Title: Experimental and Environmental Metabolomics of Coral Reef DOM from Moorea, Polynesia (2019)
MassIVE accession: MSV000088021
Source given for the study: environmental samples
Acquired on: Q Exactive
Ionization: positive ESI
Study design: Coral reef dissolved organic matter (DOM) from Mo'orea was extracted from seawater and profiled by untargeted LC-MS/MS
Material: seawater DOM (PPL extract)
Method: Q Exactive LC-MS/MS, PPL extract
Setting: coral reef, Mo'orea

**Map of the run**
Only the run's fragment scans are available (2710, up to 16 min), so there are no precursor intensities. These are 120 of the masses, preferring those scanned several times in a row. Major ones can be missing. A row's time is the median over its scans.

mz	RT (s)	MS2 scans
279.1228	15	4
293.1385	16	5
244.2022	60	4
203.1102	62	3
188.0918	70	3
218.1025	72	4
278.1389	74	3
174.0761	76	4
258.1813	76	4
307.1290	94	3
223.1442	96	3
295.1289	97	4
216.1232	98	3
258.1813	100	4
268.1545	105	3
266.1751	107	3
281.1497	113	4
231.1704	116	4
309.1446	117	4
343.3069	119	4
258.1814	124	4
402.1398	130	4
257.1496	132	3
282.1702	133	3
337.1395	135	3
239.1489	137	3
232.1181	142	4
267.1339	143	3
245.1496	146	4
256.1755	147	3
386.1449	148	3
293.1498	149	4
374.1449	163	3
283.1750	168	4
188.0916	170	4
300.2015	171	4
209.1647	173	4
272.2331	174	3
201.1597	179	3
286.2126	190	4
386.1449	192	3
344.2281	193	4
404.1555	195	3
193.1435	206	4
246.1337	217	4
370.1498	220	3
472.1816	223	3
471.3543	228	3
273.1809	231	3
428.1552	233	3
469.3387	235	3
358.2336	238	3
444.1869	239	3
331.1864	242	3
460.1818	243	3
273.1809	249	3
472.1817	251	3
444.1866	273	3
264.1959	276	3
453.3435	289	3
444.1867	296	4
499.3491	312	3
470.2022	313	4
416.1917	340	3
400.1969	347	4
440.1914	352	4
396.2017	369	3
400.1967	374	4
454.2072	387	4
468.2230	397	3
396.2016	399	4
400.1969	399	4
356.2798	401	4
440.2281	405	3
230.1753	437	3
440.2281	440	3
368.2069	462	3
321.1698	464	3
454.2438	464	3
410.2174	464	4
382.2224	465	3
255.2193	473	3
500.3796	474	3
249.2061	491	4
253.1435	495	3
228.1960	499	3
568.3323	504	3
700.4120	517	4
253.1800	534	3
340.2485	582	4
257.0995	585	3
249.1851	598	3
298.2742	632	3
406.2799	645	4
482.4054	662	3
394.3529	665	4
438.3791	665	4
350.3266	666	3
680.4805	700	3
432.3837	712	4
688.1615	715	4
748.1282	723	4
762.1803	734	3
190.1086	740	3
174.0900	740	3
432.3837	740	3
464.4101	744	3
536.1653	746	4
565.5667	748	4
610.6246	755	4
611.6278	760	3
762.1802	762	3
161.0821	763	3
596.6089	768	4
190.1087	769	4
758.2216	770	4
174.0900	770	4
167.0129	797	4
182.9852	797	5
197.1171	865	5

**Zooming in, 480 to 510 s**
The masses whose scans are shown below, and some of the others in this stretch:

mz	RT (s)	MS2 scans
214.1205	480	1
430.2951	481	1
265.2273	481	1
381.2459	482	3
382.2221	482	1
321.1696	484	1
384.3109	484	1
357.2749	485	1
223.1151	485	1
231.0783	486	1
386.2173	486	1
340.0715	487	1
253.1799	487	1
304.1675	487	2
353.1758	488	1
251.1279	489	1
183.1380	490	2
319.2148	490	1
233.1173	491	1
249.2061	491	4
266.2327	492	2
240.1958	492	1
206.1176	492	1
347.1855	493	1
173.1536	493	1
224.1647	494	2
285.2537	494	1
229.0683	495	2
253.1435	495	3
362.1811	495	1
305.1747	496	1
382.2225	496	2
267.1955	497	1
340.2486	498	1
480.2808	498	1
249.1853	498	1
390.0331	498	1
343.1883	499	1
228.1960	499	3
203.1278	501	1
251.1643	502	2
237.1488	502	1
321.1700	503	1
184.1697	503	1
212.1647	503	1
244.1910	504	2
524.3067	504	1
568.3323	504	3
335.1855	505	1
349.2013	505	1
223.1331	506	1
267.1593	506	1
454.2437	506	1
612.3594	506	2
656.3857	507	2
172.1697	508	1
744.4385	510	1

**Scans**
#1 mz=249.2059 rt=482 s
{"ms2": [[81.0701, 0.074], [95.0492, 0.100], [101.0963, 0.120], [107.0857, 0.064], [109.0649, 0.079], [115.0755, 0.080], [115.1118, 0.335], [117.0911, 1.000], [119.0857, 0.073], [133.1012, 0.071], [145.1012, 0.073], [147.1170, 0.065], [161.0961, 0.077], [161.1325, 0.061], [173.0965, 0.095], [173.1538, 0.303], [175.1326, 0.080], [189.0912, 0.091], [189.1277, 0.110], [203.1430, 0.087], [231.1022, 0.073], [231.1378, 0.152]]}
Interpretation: Likely formula C13H28O4 ([M+H]+, ion C13H29O4+). Class: Organooxygen compounds.
Fragment ions:
81.0701: C6H9+
95.0492: C6H7O+
101.0963: C6H13O+ (C7H16O3 lost)
107.0857: C8H11+
109.0649: C7H9O+
115.0755: C6H11O2+
115.1118: C7H15O+ (C6H14O3 lost)
117.0911: C6H13O2+ (C7H16O2 lost)
119.0857: C9H11+
133.1012: C10H13+
147.1170: C11H15+
161.1325: C12H17+
173.1538: C10H21O2+ (C3H8O2 lost)
175.1326: C9H19O3+ (C4H10O lost)

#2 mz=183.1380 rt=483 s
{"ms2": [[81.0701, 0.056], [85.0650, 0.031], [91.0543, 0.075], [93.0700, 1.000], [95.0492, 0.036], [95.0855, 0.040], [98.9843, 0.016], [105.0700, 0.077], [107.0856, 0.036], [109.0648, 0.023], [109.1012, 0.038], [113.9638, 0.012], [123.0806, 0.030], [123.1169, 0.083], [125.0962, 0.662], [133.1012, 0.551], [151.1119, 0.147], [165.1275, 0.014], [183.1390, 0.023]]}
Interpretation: Ion formula C11H19O2+; adduct and structure open.
Fragment ions:
81.0701: C6H9+ (C5H10O2 lost)
91.0543: C7H7+
93.0700: C7H9+ (C4H10O2 lost)
95.0855: C7H11+ (C4H8O2 lost)
105.0700: C8H9+
123.1169: C9H15+ (C2H4O2 lost)
125.0962: C8H13O+ (C3H6O lost)
133.1012: C10H13+
151.1119: C10H15O+ (CH4O lost)
183.1390: C11H19O2+ precursor

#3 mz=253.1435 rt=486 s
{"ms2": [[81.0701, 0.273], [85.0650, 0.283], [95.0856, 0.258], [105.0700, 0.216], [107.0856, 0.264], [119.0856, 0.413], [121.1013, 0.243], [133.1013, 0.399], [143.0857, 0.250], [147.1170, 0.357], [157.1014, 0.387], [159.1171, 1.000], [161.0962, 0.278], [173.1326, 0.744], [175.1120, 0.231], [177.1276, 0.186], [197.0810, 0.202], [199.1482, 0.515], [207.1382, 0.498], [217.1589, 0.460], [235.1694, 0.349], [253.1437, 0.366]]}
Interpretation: Likely formula C14H20O4 ([M+H]+, ion C14H21O4+).
Fragment ions:
81.0701: C6H9+ (C8H12O4 lost)
85.0650: C5H9O+ (C9H12O3 lost)
95.0856: C7H11+ (C7H10O4 lost)
105.0700: C8H9+ (C6H12O4 lost)
107.0856: C8H11+ (C6H10O4 lost)
119.0856: C9H11+ (C5H10O4 lost)
121.1013: C9H13+ (C5H8O4 lost)
133.1013: C10H13+ (C4H8O4 lost)
143.0857: C11H11+
147.1170: C11H15+ (C3H6O4 lost)
157.1014: C12H13+
159.1171: C12H15+ (C2H6O4 lost)
161.0962: C11H13O+ (C3H8O3 lost)
173.1326: C13H17+ (CH4O4 lost)
175.1120: C12H15O+ (C2H6O3 lost)
177.1276: C12H17O+ (C2H4O3 lost)
197.0810: C10H13O4+ (C4H8 lost)
207.1382: C13H19O2+ (CH2O2 lost)
253.1437: C14H21O4+ precursor

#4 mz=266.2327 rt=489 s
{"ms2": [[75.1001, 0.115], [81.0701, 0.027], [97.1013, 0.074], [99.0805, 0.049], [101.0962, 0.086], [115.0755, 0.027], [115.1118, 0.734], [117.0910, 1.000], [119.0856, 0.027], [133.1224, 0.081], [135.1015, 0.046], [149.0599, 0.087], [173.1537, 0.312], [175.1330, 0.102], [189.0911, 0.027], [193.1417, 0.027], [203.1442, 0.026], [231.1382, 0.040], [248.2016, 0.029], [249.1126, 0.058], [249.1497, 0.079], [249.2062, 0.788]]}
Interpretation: Comes out with scan 1, and the two masses fit one molecule, C13H28O4, as [M+H]+ there and [M+NH4]+ here. That would make the ion C13H32NO4+.
Fragment ions:
97.1013: C7H13+
99.0805: C6H11O+
101.0962: C6H13O+
115.1118: C7H15O+
117.0910: C6H13O2+
133.1224: C7H17O2+ (C6H15NO2 lost)
135.1015: C6H15O3+ (C7H17NO lost)
173.1537: C10H21O2+
249.2062: C13H29O4+ (NH3 lost)

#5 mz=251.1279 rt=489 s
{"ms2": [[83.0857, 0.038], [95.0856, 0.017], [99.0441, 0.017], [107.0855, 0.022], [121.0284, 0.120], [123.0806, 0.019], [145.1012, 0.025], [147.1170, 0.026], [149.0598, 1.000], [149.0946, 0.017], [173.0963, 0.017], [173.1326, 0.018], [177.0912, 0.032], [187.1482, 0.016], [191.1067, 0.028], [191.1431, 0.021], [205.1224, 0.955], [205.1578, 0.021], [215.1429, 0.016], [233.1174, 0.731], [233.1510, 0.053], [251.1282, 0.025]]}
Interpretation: Likely formula C14H18O4 ([M+H]+, ion C14H19O4+). Class: Organooxygen compounds.
Fragment ions:
121.0284: C7H5O2+ (C7H14O2 lost)
149.0598: C9H9O2+ (C5H10O2 lost)
205.1224: C13H17O2+ (CH2O2 lost)
233.1174: C14H17O3+ (H2O lost)
251.1282: C14H19O4+ precursor
Candidates for C14H18O4 [M+H]+, with the chance of each:
5-(4-ethoxyphenyl)-3-methyl-5-oxopentanoic acid, CCOc1ccc(C(=O)CC(C)CC(=O)O)cc1, p=22%
6-(4-ethoxyphenyl)-6-oxohexanoic acid, CCOc1ccc(C(=O)CCCCC(=O)O)cc1, p=17%
none of these, p=61%

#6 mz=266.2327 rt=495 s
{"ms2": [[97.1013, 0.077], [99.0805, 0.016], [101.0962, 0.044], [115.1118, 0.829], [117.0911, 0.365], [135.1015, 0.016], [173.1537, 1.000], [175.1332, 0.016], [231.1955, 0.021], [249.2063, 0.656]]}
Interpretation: This mass peaks at the same time as that of scan 1, and together they fit one molecule, C13H28O4, as [M+H]+ there and [M+NH4]+ here. [M+NH4]+ of C13H28O4, probably Tri(propylene glycol) butyl ether, CCCCOCC(C)OCC(C)OCC(C)O. Class: Organooxygen compounds.
Fragment ions:
97.1013: C7H13+
101.0962: C6H13O+
115.1118: C7H15O+ from *C(C)COCCCC
117.0911: C6H13O2+ from *CC(C)OCC(C)O
173.1537: C10H21O2+ from *C(C)COC(C)COCCCC
249.2063: C13H29O4+ (NH3 lost)
Candidates for C13H28O4 [M+NH4]+, with the chance of each:
Tri(propylene glycol) butyl ether, CCCCOCC(C)OCC(C)OCC(C)O, p=71%
3-[3-(3-butoxypropoxy)propoxy]propan-1-ol, CCCCOCCCOCCCOCCCO, p=8%
none of these, p=21%

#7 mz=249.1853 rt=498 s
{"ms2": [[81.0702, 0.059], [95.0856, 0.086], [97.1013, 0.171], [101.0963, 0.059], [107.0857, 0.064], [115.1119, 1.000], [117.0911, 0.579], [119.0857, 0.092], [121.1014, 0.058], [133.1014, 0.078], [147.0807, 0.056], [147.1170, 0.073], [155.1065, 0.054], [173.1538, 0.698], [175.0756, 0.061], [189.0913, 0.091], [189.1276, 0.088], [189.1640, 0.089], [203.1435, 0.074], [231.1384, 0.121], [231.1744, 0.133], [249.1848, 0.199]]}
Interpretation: Ion formula C16H25O2+; adduct and structure open.
Fragment ions:
81.0702: C6H9+ (C10H16O2 lost)
95.0856: C7H11+ (C9H14O2 lost)
97.1013: C7H13+ (C9H12O2 lost)
101.0963: C6H13O+ (C10H12O lost)
107.0857: C8H11+ (C8H14O2 lost)
115.1119: C7H15O+ (C9H10O lost)
117.0911: C6H13O2+ (C10H12 lost)
119.0857: C9H11+ (C7H14O2 lost)
121.1014: C9H13+ (C7H12O2 lost)
133.1014: C10H13+ (C6H12O2 lost)
147.0807: C10H11O+ (C6H14O lost)
147.1170: C11H15+ (C5H10O2 lost)
155.1065: C9H15O2+ (C7H10 lost)
173.1538: C10H21O2+ (C6H4 lost)
189.1276: C13H17O+ (C3H8O lost)
189.1640: C14H21+ (C2H4O2 lost)
203.1435: C14H19O+ (C2H6O lost)
231.1744: C16H23O+ (H2O lost)
249.1848: C16H25O2+ precursor

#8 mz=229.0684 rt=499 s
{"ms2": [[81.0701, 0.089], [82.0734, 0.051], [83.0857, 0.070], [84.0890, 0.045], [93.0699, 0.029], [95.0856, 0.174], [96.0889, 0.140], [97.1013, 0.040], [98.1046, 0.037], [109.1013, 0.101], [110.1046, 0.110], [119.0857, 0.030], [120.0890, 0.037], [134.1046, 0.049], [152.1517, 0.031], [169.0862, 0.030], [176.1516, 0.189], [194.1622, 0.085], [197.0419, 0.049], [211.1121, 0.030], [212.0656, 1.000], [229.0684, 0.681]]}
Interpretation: Best ion formula, uncertain: C14H13OS+.
Fragment ions:
81.0701: C6H9+ (C8H4OS lost)
197.0419: C13H9S+ (CH4O lost)
212.0656: C14H12S+•
229.0684: C14H13OS+ precursor

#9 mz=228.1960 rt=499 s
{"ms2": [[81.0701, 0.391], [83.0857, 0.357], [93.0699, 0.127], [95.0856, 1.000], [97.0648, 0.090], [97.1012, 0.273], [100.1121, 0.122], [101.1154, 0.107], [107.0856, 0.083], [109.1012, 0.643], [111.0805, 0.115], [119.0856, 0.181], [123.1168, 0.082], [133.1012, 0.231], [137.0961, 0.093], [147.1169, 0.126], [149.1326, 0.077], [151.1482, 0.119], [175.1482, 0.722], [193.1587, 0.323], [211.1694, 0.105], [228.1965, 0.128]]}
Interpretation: Ion formula C13H26NO2+; adduct and structure open. Class: Fatty Acyls.
Fragment ions:
81.0701: C6H9+ (C7H17NO2 lost)
83.0857: C6H11+ (C7H15NO2 lost)
93.0699: C7H9+
95.0856: C7H11+ (C6H15NO2 lost)
97.0648: C6H9O+ (C7H17NO lost)
97.1012: C7H13+ (C6H13NO2 lost)
100.1121: C6H14N+ (C7H12O2 lost)
107.0856: C8H11+
109.1012: C8H13+ (C5H13NO2 lost)
111.0805: C7H11O+ (C6H15NO lost)
119.0856: C9H11+
123.1168: C9H15+ (C4H11NO2 lost)
133.1012: C10H13+
147.1169: C11H15+
149.1326: C11H17+
151.1482: C11H19+ (C2H7NO2 lost)
175.1482: C13H19+ (2 H2O + NH3 lost)
193.1587: C13H21O+ (H2O + NH3 lost)
211.1694: C13H23O2+ (NH3 lost)
228.1965: C13H26NO2+ precursor

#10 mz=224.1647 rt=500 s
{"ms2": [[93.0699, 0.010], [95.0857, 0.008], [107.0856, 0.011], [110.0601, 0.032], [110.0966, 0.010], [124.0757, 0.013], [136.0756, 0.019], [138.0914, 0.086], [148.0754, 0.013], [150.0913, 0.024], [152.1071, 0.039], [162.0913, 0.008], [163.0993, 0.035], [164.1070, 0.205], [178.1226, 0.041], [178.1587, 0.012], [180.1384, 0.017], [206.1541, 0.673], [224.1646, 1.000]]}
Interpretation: Likely formula C13H21NO2 ([M+H]+, ion C13H22NO2+).
Fragment ions:
110.0601: C6H8NO+ (C7H14O lost)
138.0914: C8H12NO+ (C5H10O lost)
152.1071: C9H14NO+ (C4H8O lost)
164.1070: C10H14NO+ (C3H8O lost)
178.1226: C11H16NO+ (C2H6O lost)
206.1541: C13H20NO+ (H2O lost)
224.1646: C13H22NO2+ precursor

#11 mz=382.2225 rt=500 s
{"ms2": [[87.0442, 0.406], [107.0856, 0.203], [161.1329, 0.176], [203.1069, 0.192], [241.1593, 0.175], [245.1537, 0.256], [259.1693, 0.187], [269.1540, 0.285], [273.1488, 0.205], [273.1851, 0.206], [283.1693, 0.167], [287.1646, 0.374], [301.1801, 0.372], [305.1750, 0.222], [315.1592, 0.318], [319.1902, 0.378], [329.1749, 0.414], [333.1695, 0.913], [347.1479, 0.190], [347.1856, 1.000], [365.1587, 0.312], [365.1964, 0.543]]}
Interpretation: Likely formula C20H28O6 ([M+NH4]+, ion C20H32NO6+).
Fragment ions:
87.0442: C4H7O2+
107.0856: C8H11+
161.1329: C12H17+
203.1069: C13H15O2+ (C7H17NO4 lost)
241.1593: C17H21O+
245.1537: C16H21O2+ (C4H11NO4 lost)
259.1693: C17H23O2+ (C3H9NO4 lost)
269.1540: C18H21O2+
273.1488: C17H21O3+
273.1851: C18H25O2+ (C2H7NO4 lost)
283.1693: C19H23O2+
287.1646: C18H23O3+
301.1801: C19H25O3+
305.1750: C18H25O4+ (C2H7NO2 lost)
315.1592: C19H23O4+
319.1902: C19H27O4+ (CH5NO2 lost)
329.1749: C20H25O4+ (2 H2O + NH3 lost)
333.1695: C19H25O5+
347.1856: C20H27O5+ (H2O + NH3 lost)
365.1964: C20H29O6+ (NH3 lost)

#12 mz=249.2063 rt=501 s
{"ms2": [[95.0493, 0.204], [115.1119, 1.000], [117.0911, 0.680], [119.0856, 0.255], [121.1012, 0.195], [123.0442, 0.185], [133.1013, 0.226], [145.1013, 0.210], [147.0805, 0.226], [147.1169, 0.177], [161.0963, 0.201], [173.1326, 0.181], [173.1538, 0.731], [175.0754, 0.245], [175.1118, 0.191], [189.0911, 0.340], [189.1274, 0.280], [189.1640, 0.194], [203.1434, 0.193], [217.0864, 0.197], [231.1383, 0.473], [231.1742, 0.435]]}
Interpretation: Comes out with scan 6, and the two masses fit one molecule, C13H28O4, as [M+NH4]+ there and [M+H]+ here. The ion is then C13H29O4+.

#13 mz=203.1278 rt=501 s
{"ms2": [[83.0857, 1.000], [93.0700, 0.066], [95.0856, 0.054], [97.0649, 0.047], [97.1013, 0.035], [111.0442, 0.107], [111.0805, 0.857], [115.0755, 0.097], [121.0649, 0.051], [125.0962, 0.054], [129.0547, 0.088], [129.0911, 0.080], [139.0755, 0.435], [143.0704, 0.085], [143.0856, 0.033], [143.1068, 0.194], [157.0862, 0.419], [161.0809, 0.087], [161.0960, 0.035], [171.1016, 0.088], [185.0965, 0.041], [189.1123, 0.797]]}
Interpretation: Likely formula C10H18O4 ([M+H]+, ion C10H19O4+). Class: Fatty Acyls.
Fragment ions:
83.0857: C6H11+ (C4H8O4 lost)
93.0700: C7H9+
95.0856: C7H11+ (C3H8O4 lost)
97.0649: C6H9O+ (C4H10O3 lost)
111.0442: C6H7O2+
111.0805: C7H11O+ (C3H8O3 lost)
115.0755: C6H11O2+ (C4H8O2 lost)
121.0649: C8H9O+
125.0962: C8H13O+ (C2H6O3 lost)
129.0547: C6H9O3+ (C4H10O lost)
129.0911: C7H13O2+ (C3H6O2 lost)
139.0755: C8H11O2+
143.0704: C7H11O3+ (C3H8O lost)
143.1068: C8H15O2+ (C2H4O2 lost)
157.0862: C8H13O3+ (C2H6O lost)
161.0809: C7H13O4+ (C3H6 lost)
171.1016: C9H15O3+ (CH4O lost)
189.1123: C9H17O4+ (CH2 lost)
Candidates for C10H18O4 [M+H]+, with the chance of each:
8-ethoxy-8-oxooctanoic acid, CCOC(=O)CCCCCCC(=O)O, p=18%
Dimethyl suberate, COC(=O)CCCCCCC(=O)OC, p=13%
Sebacic acid, O=C(O)CCCCCCCCC(=O)O, p=9%
COC(=O)CCCCCCCC(=O)O, p=8%
none of these, p=52%

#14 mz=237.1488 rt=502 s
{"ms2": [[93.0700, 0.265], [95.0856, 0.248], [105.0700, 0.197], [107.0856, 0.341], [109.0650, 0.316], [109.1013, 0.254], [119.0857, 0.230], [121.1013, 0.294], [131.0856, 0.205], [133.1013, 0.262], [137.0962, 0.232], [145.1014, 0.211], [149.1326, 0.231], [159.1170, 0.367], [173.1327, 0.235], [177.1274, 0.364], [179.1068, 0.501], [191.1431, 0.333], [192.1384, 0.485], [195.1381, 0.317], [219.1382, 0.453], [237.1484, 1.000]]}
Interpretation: Ion formula C14H21O3+; adduct and structure open.
Fragment ions:
93.0700: C7H9+ (C7H12O3 lost)
95.0856: C7H11+ (C7H10O3 lost)
105.0700: C8H9+ (C6H12O3 lost)
107.0856: C8H11+ (C6H10O3 lost)
109.0650: C7H9O+ (C7H12O2 lost)
109.1013: C8H13+ (C6H8O3 lost)
119.0857: C9H11+ (C5H10O3 lost)
121.1013: C9H13+ (C5H8O3 lost)
131.0856: C10H11+ (C4H10O3 lost)
133.1013: C10H13+ (C4H8O3 lost)
137.0962: C9H13O+ (C5H8O2 lost)
145.1014: C11H13+ (C3H8O3 lost)
149.1326: C11H17+ (C3H4O3 lost)
159.1170: C12H15+ (C2H6O3 lost)
173.1327: C13H17+ (CH2O2 + H2O lost)
177.1274: C12H17O+ (C2H4O2 lost)
179.1068: C11H15O2+ (C3H6O lost)
191.1431: C13H19O+ (CH2O2 lost)
195.1381: C12H19O2+ (C2H2O lost)
219.1382: C14H19O2+ (H2O lost)
237.1484: C14H21O3+ precursor

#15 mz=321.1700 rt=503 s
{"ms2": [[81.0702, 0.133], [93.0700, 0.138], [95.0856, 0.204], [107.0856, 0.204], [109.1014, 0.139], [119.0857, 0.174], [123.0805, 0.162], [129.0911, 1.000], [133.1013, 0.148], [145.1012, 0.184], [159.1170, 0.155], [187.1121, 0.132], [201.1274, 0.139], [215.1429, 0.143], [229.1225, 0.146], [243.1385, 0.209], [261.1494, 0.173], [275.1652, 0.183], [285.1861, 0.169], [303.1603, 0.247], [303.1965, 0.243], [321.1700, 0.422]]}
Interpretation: Ion formula C18H25O5+; adduct and structure open.
Fragment ions:
81.0702: C6H9+
93.0700: C7H9+
95.0856: C7H11+
107.0856: C8H11+
109.1014: C8H13+
119.0857: C9H11+
123.0805: C8H11O+ (C10H14O4 lost)
129.0911: C7H13O2+ (C11H12O3 lost)
133.1013: C10H13+ (C8H12O5 lost)
145.1012: C11H13+ (C7H12O5 lost)
159.1170: C12H15+ (C6H10O5 lost)
187.1121: C13H15O+ (C5H10O4 lost)
201.1274: C14H17O+ (C4H8O4 lost)
215.1429: C15H19O+ (C3H6O4 lost)
229.1225: C15H17O2+ (C3H8O3 lost)
243.1385: C16H19O2+ (C2H6O3 lost)
261.1494: C16H21O3+ (C2H4O2 lost)
275.1652: C17H23O3+ (CH2O2 lost)
303.1603: C18H23O4+ (H2O lost)
321.1700: C18H25O5+ precursor

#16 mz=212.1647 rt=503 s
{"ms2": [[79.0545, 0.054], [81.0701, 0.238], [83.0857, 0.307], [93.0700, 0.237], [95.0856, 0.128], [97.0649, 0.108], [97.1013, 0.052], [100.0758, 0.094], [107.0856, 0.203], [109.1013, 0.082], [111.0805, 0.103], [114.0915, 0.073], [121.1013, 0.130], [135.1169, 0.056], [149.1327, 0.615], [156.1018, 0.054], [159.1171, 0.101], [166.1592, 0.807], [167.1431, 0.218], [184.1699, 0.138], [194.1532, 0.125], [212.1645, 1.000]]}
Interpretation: Ion formula C12H22NO2+; adduct and structure open.
Fragment ions:
79.0545: C6H7+ (C6H15NO2 lost)
81.0701: C6H9+ (C6H13NO2 lost)
83.0857: C6H11+ (C6H11NO2 lost)
93.0700: C7H9+ (C5H13NO2 lost)
95.0856: C7H11+ (C5H11NO2 lost)
97.0649: C6H9O+ (C6H13NO lost)
97.1013: C7H13+ (C5H9NO2 lost)
100.0758: C5H10NO+ (C7H12O lost)
107.0856: C8H11+ (C4H11NO2 lost)
109.1013: C8H13+ (C4H9NO2 lost)
111.0805: C7H11O+ (C5H11NO lost)
114.0915: C6H12NO+ (C6H10O lost)
121.1013: C9H13+ (C3H9NO2 lost)
135.1169: C10H15+ (C2H7NO2 lost)
149.1327: C11H17+ (CH5NO2 lost)
156.1018: C8H14NO2+ (C4H8 lost)
159.1171: C12H15+ (2 H2O + NH3 lost)
166.1592: C11H20N+ (CH2O2 lost)
167.1431: C11H19O+ (CH3NO lost)
184.1699: C11H22NO+ (CO lost)
194.1532: C12H20NO+ (H2O lost)
212.1645: C12H22NO2+ precursor

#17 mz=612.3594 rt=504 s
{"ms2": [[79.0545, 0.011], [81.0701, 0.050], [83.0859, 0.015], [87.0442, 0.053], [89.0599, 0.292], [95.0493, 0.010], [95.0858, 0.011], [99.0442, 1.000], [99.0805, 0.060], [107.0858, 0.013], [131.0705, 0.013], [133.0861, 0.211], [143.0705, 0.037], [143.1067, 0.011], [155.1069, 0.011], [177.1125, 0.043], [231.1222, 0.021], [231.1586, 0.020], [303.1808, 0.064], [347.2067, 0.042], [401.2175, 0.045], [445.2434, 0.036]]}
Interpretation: Likely formula C28H50O13 ([M+NH4]+, ion C28H54NO13+). Class: Carboxylic acids and derivatives.
Fragment ions:
81.0701: C6H9+
87.0442: C4H7O2+
89.0599: C4H9O2+
99.0442: C5H7O2+
99.0805: C6H11O+
133.0861: C6H13O3+
177.1125: C8H17O4+
303.1808: C15H27O6+
347.2067: C17H31O7+

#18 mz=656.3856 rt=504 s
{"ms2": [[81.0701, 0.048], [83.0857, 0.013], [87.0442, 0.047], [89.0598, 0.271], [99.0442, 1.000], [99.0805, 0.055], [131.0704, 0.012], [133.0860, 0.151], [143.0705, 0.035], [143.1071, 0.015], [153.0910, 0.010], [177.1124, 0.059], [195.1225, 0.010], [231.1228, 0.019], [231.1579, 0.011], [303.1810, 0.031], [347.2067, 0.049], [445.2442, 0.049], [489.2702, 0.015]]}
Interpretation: Likely formula C30H54O14 ([M+NH4]+, ion C30H58NO14+). Class: Carboxylic acids and derivatives.
Fragment ions:
81.0701: C6H9+
87.0442: C4H7O2+
89.0598: C4H9O2+
99.0442: C5H7O2+
99.0805: C6H11O+
133.0860: C6H13O3+
177.1124: C8H17O4+
347.2067: C17H31O7+

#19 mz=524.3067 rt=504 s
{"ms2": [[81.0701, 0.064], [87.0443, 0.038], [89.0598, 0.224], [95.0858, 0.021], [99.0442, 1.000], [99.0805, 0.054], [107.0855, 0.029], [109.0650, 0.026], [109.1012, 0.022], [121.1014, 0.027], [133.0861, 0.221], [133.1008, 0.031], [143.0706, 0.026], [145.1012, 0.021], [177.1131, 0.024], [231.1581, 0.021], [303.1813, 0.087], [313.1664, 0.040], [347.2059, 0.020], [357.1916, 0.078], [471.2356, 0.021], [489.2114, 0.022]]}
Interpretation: Likely formula C24H42O11 ([M+NH4]+, ion C24H46NO11+). Class: Organooxygen compounds.
Fragment ions:
81.0701: C6H9+
89.0598: C4H9O2+
99.0442: C5H7O2+
99.0805: C6H11O+
133.0861: C6H13O3+
303.1813: C15H27O6+

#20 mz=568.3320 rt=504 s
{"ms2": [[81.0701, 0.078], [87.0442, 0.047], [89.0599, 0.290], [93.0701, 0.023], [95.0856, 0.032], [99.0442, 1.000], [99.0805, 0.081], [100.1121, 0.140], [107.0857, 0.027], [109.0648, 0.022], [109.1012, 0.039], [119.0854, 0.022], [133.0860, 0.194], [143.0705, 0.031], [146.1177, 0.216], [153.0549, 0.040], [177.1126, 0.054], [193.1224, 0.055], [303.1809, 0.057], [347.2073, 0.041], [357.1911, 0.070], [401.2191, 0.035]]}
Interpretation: Ion formula C26H50NO12+; adduct and structure open. Class: Carboxylic acids and derivatives.
Fragment ions:
81.0701: C6H9+
87.0442: C4H7O2+
89.0599: C4H9O2+
99.0442: C5H7O2+
99.0805: C6H11O+
133.0860: C6H13O3+
153.0549: C8H9O3+
177.1126: C8H17O4+
193.1224: C12H17O2+
303.1809: C15H27O6+
347.2073: C17H31O7+

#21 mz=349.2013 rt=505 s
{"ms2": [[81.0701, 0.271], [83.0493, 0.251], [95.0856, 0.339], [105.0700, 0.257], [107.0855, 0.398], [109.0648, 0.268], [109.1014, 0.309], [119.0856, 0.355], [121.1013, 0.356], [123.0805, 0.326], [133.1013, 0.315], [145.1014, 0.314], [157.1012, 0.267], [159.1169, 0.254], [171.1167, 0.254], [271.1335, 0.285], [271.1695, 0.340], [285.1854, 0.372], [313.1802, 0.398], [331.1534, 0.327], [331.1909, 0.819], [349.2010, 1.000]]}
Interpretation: Ion formula C20H29O5+; adduct and structure open.
Fragment ions:
81.0701: C6H9+
83.0493: C5H7O+
95.0856: C7H11+
105.0700: C8H9+
107.0855: C8H11+
109.0648: C7H9O+
109.1014: C8H13+
119.0856: C9H11+
121.1013: C9H13+
123.0805: C8H11O+
133.1013: C10H13+
145.1014: C11H13+
157.1012: C12H13+ (C8H16O5 lost)
159.1169: C12H15+ (C8H14O5 lost)
171.1167: C13H15+ (C7H14O5 lost)
271.1335: C17H19O3+
271.1695: C18H23O2+ (C2H6O3 lost)
285.1854: C19H25O2+ (CH2O2 + H2O lost)
313.1802: C20H25O3+ (2 H2O lost)
331.1909: C20H27O4+ (H2O lost)
349.2010: C20H29O5+ precursor

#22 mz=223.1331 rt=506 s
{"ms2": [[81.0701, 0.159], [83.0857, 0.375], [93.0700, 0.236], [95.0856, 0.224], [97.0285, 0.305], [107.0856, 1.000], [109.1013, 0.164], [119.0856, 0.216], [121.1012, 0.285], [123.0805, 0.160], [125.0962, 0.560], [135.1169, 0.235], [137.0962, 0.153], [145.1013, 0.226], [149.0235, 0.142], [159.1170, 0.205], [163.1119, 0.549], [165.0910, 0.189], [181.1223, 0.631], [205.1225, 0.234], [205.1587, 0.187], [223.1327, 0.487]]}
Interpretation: Ion formula C13H19O3+; adduct and structure open.
Fragment ions:
81.0701: C6H9+ (C7H10O3 lost)
83.0857: C6H11+ (C7H8O3 lost)
93.0700: C7H9+ (C6H10O3 lost)
95.0856: C7H11+ (C6H8O3 lost)
97.0285: C5H5O2+ (C8H14O lost)
107.0856: C8H11+ (C5H8O3 lost)
109.1013: C8H13+ (C5H6O3 lost)
119.0856: C9H11+ (C4H8O3 lost)
121.1012: C9H13+ (C4H6O3 lost)
123.0805: C8H11O+ (C5H8O2 lost)
125.0962: C8H13O+ (C5H6O2 lost)
135.1169: C10H15+ (C3H4O3 lost)
137.0962: C9H13O+ (C4H6O2 lost)
145.1013: C11H13+ (C2H6O3 lost)
159.1170: C12H15+ (CH2O2 + H2O lost)
163.1119: C11H15O+ (C2H4O2 lost)
165.0910: C10H13O2+ (C3H6O lost)
181.1223: C11H17O2+ (C2H2O lost)
205.1225: C13H17O2+ (H2O lost)
223.1327: C13H19O3+ precursor

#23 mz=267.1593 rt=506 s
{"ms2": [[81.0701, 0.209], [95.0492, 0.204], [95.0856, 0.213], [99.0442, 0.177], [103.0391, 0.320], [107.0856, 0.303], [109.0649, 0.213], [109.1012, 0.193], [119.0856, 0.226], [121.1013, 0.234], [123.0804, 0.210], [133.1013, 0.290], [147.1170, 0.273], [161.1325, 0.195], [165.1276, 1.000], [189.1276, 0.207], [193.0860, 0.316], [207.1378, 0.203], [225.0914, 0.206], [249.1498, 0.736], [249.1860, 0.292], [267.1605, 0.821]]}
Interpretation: Ion formula C15H23O4+; adduct and structure open.
Fragment ions:
81.0701: C6H9+ (C9H14O4 lost)
95.0492: C6H7O+ (C9H16O3 lost)
95.0856: C7H11+ (C8H12O4 lost)
99.0442: C5H7O2+ (C10H16O2 lost)
103.0391: C4H7O3+ (C11H16O lost)
107.0856: C8H11+ (C7H12O4 lost)
109.0649: C7H9O+ (C8H14O3 lost)
109.1012: C8H13+ (C7H10O4 lost)
119.0856: C9H11+ (C6H12O4 lost)
121.1013: C9H13+ (C6H10O4 lost)
123.0804: C8H11O+ (C7H12O3 lost)
133.1013: C10H13+ (C5H10O4 lost)
147.1170: C11H15+ (C4H8O4 lost)
161.1325: C12H17+ (C3H6O4 lost)
165.1276: C11H17O+ (C4H6O3 lost)
189.1276: C13H17O+ (C2H6O3 lost)
193.0860: C11H13O3+ (C4H10O lost)
207.1378: C13H19O2+ (C2H4O2 lost)
267.1605: C15H23O4+ precursor

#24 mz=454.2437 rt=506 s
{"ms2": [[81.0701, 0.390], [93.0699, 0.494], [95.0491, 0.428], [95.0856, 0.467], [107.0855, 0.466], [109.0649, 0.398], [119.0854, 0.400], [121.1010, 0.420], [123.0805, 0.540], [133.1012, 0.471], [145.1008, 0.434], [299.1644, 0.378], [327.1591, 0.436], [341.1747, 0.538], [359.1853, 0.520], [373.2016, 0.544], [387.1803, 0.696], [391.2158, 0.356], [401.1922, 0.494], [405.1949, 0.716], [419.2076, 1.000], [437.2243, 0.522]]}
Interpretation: Likely formula C23H32O8 ([M+NH4]+, ion C23H36NO8+).
Fragment ions:
81.0701: C6H9+
93.0699: C7H9+
95.0491: C6H7O+
95.0856: C7H11+
107.0855: C8H11+
109.0649: C7H9O+
119.0854: C9H11+
121.1010: C9H13+
123.0805: C8H11O+
133.1012: C10H13+
145.1008: C11H13+
327.1591: C20H23O4+
341.1747: C21H25O4+
359.1853: C21H27O5+
373.2016: C22H29O5+
387.1803: C22H27O6+
419.2076: C23H31O7+ (H2O + NH3 lost)

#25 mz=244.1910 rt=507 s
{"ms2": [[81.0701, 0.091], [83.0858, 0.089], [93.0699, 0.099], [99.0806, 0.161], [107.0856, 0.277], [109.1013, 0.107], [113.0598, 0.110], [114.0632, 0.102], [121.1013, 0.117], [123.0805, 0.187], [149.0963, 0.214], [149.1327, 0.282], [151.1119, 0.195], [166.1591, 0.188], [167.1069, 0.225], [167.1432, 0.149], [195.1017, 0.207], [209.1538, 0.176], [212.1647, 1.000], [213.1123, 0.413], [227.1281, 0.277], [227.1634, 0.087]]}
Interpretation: Ion formula C13H26NO3+; adduct and structure open.
Fragment ions:
81.0701: C6H9+ (C7H17NO3 lost)
83.0858: C6H11+ (C7H15NO3 lost)
93.0699: C7H9+
99.0806: C6H11O+ (C7H15NO2 lost)
107.0856: C8H11+
109.1013: C8H13+ (C5H13NO3 lost)
113.0598: C6H9O2+ (C7H17NO lost)
121.1013: C9H13+
123.0805: C8H11O+
149.0963: C10H13O+
149.1327: C11H17+
151.1119: C10H15O+
166.1591: C11H20N+ (C2H6O3 lost)
167.1069: C10H15O2+
167.1432: C11H19O+ (C2H7NO2 lost)
209.1538: C13H21O2+ (H2O + NH3 lost)
212.1647: C12H22NO2+ (CH4O lost)
227.1634: C13H23O3+ (NH3 lost)

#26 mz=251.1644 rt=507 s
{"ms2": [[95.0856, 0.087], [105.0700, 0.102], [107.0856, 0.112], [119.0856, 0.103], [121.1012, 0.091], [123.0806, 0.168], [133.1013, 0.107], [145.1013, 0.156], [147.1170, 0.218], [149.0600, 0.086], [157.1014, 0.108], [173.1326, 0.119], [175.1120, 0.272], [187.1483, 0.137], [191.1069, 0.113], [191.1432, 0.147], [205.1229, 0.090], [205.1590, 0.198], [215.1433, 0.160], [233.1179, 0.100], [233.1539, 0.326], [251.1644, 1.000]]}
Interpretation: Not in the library, but it fragments like Damsin (C=C1C(=O)OC2C1CCC(C)C1CCC(=O)C12C) offset by +2.0157 = +H2. Formula C15H22O3, [M+H]+. Likely change: two more hydrogens (a reduced form). The formula is firmer than the structure.
Fragment ions:
95.0856: C7H11+ (C8H12O3 lost)
105.0700: C8H9+ (C7H14O3 lost)
107.0856: C8H11+ (C7H12O3 lost)
119.0856: C9H11+ (C6H12O3 lost)
121.1012: C9H13+ (C6H10O3 lost)
123.0806: C8H11O+ (C7H12O2 lost)
133.1013: C10H13+ (C5H10O3 lost)
145.1013: C11H13+ (C4H10O3 lost)
147.1170: C11H15+ (C4H8O3 lost)
157.1014: C12H13+
173.1326: C13H17+ (C2H6O3 lost)
175.1120: C12H15O+ (C3H8O2 lost)
187.1483: C14H19+ (CH2O2 + H2O lost)
191.1069: C12H15O2+ (C3H8O lost)
191.1432: C13H19O+ (C2H4O2 lost)
205.1590: C14H21O+ (CH2O2 lost)
215.1433: C15H19O+ (2 H2O lost)
233.1539: C15H21O2+ (H2O lost)
251.1644: C15H23O3+ precursor

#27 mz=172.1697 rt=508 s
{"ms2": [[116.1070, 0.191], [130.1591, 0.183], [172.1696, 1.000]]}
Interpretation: Likely formula C10H21NO ([M+H]+, ion C10H22NO+). Class: Carboxylic acids and derivatives.
Fragment ions:
116.1070: C6H14NO+ (C4H8 lost)
130.1591: C8H20N+ (C2H2O lost)
172.1696: C10H22NO+ precursor
Candidates for C10H21NO [M+H]+, with the chance of each:
N,N-Dibutylacetamide, CCCCN(CCCC)C(C)=O, p=39%
none of these, p=61%

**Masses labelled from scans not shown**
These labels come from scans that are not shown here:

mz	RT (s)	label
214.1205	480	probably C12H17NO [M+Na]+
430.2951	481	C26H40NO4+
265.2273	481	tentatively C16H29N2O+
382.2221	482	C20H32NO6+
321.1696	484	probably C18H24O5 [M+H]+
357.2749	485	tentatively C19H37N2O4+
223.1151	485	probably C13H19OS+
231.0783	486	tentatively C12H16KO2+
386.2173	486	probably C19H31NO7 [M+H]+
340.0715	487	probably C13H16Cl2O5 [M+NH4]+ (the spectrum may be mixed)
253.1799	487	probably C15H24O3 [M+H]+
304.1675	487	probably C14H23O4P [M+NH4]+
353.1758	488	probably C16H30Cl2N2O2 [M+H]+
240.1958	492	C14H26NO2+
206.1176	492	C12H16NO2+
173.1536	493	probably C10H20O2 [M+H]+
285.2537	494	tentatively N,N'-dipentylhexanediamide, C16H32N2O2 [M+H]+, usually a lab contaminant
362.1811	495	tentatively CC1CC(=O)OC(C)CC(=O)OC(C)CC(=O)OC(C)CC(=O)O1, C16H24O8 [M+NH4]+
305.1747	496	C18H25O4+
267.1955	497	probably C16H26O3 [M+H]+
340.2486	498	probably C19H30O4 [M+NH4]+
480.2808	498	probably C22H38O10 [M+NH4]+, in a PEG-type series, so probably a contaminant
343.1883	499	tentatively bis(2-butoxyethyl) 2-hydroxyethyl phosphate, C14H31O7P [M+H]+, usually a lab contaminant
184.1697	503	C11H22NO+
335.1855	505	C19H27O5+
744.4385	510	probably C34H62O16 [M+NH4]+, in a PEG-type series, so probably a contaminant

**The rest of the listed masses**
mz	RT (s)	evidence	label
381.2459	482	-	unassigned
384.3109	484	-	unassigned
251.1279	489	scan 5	probably C14H18O4 [M+H]+
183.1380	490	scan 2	C11H19O2+
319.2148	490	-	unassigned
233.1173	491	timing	probably [M+H-H2O]+ of the molecule that gives 251.1279 (C14H18O4)
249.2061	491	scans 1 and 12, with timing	probably [M+H]+ of the molecule that gives 266.2327 (likely Tri(propylene glycol) butyl ether), usually a lab contaminant
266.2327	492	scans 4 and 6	likely Tri(propylene glycol) butyl ether, C13H28O4 [M+NH4]+, usually a lab contaminant
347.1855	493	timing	probably [M+H-H2O]+ of the molecule that gives 382.2225 (C20H28O6)
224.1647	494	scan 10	probably C13H21NO2 [M+H]+
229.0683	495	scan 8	tentatively C14H13OS+
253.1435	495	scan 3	probably C14H20O4 [M+H]+
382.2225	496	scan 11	probably C20H28O6 [M+NH4]+
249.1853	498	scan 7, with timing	probably [M+H-H2O]+ of the molecule that gives 267.1955 (C16H26O3)
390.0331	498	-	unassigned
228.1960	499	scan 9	C13H26NO2+
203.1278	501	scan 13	probably C10H18O4 [M+H]+
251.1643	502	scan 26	probably C15H22O3 [M+H]+
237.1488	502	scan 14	C14H21O3+
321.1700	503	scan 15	C18H25O5+
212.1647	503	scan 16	C12H22NO2+
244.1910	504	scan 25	C13H26NO3+
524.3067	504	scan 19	probably C24H42O11 [M+NH4]+, in a PEG-type series, so probably a contaminant
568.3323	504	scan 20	C26H50NO12+, in a PEG-type series, so probably a contaminant
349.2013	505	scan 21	C20H29O5+
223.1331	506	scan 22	C13H19O3+
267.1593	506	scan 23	C15H23O4+
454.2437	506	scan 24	probably C23H32O8 [M+NH4]+
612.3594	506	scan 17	probably C28H50O13 [M+NH4]+, in a PEG-type series, so probably a contaminant
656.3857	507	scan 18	probably C30H54O14 [M+NH4]+, in a PEG-type series, so probably a contaminant
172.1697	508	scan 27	probably C10H21NO [M+H]+

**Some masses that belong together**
- At 489 s, 2 masses probably come from one molecule, C14H18O4: 251.1279 [M+H]+ and 233.1173 [M+H-H2O]+.
- At 492 s, 2 masses probably come from one molecule, likely Tri(propylene glycol) butyl ether (C13H28O4), usually a lab contaminant: 266.2327 [M+NH4]+ and 249.2061 [M+H]+.
- At 496 s, 2 masses probably come from one molecule, C20H28O6: 382.2225 [M+NH4]+ and 347.1855 [M+H-H2O]+.
- At 497 s, 2 masses probably come from one molecule, C16H26O3: 267.1955 [M+H]+ and 249.1853 [M+H-H2O]+.